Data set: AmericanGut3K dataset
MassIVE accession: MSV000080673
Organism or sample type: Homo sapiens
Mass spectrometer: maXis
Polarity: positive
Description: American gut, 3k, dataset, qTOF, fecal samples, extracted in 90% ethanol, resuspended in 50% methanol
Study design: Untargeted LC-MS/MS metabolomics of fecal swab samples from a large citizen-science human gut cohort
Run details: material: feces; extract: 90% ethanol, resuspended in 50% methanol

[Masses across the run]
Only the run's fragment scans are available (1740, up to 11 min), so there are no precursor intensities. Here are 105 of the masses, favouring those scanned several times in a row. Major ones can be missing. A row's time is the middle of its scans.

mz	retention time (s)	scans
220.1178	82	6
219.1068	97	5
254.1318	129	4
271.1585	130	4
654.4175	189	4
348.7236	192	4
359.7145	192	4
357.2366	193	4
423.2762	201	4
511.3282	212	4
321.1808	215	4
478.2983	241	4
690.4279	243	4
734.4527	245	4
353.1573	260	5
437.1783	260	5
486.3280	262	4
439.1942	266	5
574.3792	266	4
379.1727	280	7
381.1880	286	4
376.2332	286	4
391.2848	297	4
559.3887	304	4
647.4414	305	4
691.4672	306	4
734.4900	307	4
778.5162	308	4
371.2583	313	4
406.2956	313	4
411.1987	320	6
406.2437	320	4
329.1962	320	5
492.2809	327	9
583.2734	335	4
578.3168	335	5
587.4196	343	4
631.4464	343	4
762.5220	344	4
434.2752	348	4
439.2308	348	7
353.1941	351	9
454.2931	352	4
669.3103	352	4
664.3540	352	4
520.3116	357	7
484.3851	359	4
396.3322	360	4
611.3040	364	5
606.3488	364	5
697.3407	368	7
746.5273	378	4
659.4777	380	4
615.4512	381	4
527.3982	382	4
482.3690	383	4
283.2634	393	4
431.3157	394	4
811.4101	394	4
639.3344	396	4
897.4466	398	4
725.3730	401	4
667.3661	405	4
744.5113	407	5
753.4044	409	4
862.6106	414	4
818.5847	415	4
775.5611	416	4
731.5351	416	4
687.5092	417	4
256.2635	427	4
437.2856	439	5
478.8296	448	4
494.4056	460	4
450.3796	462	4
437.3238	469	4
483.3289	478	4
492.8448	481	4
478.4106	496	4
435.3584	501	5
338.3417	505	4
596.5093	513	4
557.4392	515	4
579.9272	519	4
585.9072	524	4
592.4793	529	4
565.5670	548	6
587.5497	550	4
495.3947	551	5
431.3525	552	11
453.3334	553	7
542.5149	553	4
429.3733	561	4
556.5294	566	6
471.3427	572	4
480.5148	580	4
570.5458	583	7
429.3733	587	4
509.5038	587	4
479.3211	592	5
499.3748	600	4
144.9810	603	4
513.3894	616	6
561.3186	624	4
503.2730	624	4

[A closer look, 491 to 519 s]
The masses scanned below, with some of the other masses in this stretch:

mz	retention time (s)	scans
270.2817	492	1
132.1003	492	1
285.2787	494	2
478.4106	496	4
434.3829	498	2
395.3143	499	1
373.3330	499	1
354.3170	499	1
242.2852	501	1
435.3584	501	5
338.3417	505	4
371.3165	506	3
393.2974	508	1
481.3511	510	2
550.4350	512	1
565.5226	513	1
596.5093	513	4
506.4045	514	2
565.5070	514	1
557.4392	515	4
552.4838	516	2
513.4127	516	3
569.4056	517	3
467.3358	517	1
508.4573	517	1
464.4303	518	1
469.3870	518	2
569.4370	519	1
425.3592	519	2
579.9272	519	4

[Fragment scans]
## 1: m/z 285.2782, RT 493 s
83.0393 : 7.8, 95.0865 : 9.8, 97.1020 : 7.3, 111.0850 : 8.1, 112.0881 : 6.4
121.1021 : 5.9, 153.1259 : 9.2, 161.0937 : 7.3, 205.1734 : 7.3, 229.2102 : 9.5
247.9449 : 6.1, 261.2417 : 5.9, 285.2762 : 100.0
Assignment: The ion is C18H37O2+. This scan alone may not settle the call.

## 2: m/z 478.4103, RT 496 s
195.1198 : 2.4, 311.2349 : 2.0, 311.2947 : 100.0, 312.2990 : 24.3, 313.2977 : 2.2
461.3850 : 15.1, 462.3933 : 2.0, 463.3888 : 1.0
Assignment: The ion is C26H56NO6+. Some main peaks are unassigned, so the spectrum may be mixed.

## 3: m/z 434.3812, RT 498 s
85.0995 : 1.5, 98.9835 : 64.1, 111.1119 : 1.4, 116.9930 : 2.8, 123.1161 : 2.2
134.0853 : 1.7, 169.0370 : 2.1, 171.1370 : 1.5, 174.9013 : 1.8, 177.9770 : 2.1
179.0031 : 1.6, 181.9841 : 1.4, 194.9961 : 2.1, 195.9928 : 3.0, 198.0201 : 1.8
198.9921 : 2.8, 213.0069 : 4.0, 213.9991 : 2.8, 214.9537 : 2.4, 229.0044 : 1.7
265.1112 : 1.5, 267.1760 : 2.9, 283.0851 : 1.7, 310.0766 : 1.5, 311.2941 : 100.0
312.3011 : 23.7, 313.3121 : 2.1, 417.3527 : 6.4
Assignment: The ion is C24H52NO5+. Some main peaks are unassigned, so the spectrum may be mixed.

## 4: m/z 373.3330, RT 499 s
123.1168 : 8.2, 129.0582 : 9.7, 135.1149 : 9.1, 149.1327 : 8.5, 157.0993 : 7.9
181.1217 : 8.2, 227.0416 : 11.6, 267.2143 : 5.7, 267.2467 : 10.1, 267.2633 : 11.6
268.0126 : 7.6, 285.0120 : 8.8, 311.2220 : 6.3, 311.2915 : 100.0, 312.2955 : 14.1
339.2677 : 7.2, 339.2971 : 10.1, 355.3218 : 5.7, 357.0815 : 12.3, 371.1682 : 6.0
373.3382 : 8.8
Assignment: Tentative composition C22H45O4+.

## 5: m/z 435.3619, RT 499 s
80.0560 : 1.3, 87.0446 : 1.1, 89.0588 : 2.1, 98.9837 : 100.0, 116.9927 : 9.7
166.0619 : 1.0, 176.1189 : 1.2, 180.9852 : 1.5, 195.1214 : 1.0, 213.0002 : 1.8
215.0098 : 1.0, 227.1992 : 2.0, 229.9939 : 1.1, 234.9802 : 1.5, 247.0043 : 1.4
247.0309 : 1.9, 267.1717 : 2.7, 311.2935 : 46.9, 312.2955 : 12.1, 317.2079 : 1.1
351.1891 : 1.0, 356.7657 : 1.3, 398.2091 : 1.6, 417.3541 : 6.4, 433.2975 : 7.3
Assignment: Tentative composition C24H52O4P+. Estimated probability 0.61.
Annotated peaks:
- 98.9837: H4O4P+
Candidates for C24H51O4P [M+H]+, with the chance of each:
- didodecyl hydrogen phosphate, CCCCCCCCCCCCOP(=O)(O)OCCCCCCCCCCCC, p=49%
- none of these, p=51%

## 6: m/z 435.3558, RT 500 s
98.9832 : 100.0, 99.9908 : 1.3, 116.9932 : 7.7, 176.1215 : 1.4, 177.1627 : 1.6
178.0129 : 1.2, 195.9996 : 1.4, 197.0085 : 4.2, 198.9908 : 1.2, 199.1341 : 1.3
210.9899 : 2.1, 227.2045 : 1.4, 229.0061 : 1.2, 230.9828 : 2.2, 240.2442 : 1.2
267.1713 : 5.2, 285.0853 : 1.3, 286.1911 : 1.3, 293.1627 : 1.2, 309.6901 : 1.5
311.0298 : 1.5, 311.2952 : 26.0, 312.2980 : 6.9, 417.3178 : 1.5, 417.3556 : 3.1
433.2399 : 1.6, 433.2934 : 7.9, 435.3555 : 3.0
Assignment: Tentative composition C24H52O4P+. Estimated probability 0.67.
Annotated peaks:
- 435.3555: C24H52O4P+ precursor
- 267.1713: C12H28O4P+
- 98.9832: H4O4P+
Candidates for C24H51O4P [M+H]+, with the chance of each:
- didodecyl hydrogen phosphate, CCCCCCCCCCCCOP(=O)(O)OCCCCCCCCCCCC, p=21%
- bis(2-butyloctyl) hydrogen phosphate, CCCCCCC(CCCC)COP(=O)(O)OCC(CCCC)CCCCCC, p=5%
- Tris(2-ethylhexyl)phosphate, CCCCC(CC)COP(=O)(OCC(CC)CCCC)OCC(CC)CCCC, p=4%
- none of these, p=70%

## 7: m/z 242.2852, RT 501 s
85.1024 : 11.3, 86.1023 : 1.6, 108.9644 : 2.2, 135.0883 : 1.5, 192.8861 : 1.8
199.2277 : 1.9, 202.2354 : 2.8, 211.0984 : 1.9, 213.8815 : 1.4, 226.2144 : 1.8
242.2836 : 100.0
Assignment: Tentative composition C16H36N+.

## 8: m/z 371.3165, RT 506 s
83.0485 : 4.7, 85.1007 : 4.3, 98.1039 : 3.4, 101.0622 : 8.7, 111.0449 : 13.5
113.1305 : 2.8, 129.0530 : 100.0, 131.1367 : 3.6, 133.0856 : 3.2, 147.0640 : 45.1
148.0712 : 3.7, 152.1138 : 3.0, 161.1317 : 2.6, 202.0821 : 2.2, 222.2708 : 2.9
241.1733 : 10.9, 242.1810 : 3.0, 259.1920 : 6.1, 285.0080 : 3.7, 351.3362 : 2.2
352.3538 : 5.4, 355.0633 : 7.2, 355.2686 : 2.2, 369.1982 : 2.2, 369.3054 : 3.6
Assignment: The ion is C22H43O4+. This scan alone may not settle the call. Some main peaks are unassigned, so the spectrum may be mixed.

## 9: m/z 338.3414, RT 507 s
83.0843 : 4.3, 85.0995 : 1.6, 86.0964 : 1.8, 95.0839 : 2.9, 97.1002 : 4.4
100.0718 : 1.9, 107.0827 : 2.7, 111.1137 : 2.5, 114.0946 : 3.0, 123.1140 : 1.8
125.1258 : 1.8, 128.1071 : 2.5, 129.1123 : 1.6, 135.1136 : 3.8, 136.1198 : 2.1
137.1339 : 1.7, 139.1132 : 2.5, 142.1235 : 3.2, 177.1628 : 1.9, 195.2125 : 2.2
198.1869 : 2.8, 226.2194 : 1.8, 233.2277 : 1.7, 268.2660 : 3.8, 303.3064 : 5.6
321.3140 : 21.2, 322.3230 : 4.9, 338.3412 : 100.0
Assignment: The ion is C22H44NO+. This scan alone may not settle the call.

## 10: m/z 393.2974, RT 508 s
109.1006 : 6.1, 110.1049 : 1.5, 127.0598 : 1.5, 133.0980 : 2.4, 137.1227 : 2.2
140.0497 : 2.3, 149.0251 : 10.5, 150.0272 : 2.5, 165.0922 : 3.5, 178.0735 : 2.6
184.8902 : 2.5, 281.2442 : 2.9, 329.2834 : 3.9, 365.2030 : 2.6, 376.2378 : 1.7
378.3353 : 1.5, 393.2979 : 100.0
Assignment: Tentative composition C24H41O4+. This scan alone may not settle the call.

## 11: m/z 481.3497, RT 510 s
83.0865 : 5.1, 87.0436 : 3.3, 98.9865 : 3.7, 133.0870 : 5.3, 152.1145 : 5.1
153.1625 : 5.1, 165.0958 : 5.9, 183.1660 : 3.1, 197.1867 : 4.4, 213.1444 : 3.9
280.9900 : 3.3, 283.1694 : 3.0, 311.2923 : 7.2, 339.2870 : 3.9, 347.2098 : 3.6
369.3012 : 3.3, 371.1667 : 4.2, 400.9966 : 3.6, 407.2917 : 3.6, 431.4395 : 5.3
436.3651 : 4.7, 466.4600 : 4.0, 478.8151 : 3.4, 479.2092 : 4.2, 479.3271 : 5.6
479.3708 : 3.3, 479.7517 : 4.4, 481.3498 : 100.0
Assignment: Tentative composition C26H50NaO6+. Another ion of the same compound would help confirm this.

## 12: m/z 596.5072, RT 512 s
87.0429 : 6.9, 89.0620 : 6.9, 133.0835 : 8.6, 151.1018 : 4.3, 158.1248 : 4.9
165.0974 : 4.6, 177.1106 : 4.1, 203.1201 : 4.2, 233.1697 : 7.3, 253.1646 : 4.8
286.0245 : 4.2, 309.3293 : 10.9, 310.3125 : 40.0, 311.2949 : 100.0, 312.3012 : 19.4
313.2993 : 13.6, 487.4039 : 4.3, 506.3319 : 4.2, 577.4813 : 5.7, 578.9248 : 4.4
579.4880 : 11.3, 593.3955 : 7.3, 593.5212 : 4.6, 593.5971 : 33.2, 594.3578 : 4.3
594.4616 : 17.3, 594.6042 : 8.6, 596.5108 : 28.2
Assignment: Tentative composition C32H70NO8+. This scan alone may not settle the call.

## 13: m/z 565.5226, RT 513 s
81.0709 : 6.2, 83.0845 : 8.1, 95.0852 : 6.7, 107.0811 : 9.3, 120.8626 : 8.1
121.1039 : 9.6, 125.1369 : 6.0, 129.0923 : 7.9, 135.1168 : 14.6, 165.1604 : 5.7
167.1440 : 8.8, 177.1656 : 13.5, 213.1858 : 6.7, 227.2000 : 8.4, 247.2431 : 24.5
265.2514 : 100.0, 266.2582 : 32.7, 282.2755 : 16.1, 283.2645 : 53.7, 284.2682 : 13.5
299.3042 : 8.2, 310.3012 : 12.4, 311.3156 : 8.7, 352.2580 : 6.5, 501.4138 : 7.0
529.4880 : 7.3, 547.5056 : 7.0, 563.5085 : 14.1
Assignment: The ion is C36H69O4+. This scan alone may not settle the call.

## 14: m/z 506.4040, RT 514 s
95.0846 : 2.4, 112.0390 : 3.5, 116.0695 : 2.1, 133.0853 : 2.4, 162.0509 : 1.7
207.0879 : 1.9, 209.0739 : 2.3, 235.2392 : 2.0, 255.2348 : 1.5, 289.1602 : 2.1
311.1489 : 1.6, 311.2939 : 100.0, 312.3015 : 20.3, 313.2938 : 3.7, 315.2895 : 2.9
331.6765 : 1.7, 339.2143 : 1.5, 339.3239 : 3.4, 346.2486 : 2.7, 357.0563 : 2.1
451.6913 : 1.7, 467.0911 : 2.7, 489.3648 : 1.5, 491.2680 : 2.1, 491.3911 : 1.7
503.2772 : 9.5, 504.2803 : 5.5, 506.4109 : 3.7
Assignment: Tentative composition C27H56NO7+. Another ion of the same compound would help confirm this. Estimated probability 0.72.
Annotated peaks:
- 311.2939: C20H39O2+

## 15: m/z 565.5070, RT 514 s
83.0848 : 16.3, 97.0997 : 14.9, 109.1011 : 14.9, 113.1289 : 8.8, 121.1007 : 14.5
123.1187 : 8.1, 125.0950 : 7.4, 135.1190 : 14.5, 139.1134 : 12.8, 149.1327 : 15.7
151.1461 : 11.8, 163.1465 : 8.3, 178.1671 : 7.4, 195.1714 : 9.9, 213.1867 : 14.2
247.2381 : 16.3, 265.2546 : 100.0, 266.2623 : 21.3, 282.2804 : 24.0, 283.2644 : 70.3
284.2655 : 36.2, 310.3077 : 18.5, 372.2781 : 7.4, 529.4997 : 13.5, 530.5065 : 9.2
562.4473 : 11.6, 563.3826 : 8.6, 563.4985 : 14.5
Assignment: Low-mass fragments fit 149.1327 C11H17+, 121.1007 C9H13+, 109.1011 C8H13+, 83.0848 C6H11+.

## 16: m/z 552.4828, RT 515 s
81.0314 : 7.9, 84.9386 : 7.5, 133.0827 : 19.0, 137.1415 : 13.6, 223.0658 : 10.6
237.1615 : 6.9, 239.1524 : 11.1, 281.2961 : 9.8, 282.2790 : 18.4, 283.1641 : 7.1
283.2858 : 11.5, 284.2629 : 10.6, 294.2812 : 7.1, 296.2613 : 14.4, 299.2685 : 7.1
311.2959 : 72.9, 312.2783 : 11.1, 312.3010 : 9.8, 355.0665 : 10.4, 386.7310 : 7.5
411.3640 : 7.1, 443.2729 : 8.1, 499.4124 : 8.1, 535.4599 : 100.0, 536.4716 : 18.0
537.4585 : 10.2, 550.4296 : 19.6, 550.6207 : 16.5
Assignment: The ion is C30H66NO7+. This scan alone may not settle the call.

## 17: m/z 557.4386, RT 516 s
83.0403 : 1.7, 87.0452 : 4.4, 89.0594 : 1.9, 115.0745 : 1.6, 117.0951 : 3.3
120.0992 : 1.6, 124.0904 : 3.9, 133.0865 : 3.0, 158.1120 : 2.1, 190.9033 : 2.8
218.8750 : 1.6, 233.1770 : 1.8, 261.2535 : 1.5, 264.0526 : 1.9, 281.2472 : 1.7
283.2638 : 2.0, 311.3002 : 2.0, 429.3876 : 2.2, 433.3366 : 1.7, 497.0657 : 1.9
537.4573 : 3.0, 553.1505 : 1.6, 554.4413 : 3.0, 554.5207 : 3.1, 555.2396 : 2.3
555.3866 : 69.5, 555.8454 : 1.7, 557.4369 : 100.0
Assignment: Tentative composition C30H62NaO7+. Another ion of the same compound would help confirm this.

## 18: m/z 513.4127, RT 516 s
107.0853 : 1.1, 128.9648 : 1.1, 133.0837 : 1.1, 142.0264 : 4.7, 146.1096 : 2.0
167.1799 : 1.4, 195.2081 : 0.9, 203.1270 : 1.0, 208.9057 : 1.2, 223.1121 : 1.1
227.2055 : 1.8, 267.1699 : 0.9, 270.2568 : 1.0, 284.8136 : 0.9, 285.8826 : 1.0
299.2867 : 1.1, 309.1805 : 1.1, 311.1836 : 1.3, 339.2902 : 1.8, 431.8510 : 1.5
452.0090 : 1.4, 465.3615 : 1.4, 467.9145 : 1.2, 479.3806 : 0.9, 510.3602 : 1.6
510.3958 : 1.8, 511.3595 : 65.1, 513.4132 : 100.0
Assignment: Tentative composition C28H58NaO6+. Another ion of the same compound would help confirm this.

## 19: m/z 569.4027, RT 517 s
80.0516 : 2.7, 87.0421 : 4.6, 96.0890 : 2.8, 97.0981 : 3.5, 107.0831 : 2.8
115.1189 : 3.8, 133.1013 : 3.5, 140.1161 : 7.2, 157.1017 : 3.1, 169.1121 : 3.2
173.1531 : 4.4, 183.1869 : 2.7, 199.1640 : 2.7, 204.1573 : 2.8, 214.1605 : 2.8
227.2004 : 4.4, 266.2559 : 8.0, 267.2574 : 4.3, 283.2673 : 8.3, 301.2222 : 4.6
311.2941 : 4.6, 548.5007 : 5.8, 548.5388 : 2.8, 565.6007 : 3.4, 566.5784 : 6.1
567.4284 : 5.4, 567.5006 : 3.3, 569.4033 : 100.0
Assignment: Tentative composition C30H58NaO8+. This scan alone may not settle the call.

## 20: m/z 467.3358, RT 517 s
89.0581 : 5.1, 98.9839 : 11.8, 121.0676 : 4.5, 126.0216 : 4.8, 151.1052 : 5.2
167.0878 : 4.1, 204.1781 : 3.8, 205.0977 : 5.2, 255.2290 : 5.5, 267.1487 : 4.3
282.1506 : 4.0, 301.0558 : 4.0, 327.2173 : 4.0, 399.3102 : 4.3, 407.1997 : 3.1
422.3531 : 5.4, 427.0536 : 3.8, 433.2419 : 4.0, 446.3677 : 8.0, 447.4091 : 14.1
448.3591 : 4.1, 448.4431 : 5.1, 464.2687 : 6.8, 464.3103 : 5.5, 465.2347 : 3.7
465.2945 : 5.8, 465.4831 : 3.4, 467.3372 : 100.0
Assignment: Tentative composition C27H47O6+.

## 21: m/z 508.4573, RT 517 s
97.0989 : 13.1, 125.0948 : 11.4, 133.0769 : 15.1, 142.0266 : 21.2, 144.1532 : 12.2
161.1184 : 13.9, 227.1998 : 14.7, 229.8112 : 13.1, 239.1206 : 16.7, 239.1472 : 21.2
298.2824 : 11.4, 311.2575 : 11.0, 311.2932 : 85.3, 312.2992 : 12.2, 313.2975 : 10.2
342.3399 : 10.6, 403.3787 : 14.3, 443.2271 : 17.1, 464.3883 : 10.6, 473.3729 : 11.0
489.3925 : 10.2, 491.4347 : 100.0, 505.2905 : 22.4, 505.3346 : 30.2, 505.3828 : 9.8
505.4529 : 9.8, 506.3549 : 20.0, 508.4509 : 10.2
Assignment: Tentative composition C28H62NO6+. This scan alone may not settle the call. Some main peaks are unassigned, so the spectrum may be mixed.

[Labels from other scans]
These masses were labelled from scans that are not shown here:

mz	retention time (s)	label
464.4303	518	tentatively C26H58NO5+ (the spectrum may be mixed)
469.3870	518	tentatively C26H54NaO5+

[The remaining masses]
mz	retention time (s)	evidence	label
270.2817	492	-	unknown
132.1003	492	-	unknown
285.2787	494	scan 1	probably C18H37O2+
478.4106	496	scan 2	probably C26H56NO6+ (the spectrum may be mixed)
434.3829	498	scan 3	probably C24H52NO5+ (the spectrum may be mixed)
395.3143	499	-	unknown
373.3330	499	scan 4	tentatively C22H45O4+
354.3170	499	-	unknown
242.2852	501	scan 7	tentatively C16H36N+
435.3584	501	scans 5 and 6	tentatively C24H52O4P+
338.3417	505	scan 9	probably C22H44NO+
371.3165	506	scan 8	probably C22H43O4+ (the spectrum may be mixed)
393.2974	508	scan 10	tentatively C24H41O4+
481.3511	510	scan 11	tentatively C26H50NaO6+
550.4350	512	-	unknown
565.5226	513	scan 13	probably C36H69O4+
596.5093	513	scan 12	tentatively C32H70NO8+
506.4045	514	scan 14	tentatively C27H56NO7+
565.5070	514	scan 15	unknown
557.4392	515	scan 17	tentatively C30H62NaO7+
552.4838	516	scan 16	probably C30H66NO7+
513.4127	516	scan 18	tentatively C28H58NaO6+
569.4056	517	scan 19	tentatively C30H58NaO8+
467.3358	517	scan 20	tentatively C27H47O6+
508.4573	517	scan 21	tentatively C28H62NO6+ (the spectrum may be mixed)
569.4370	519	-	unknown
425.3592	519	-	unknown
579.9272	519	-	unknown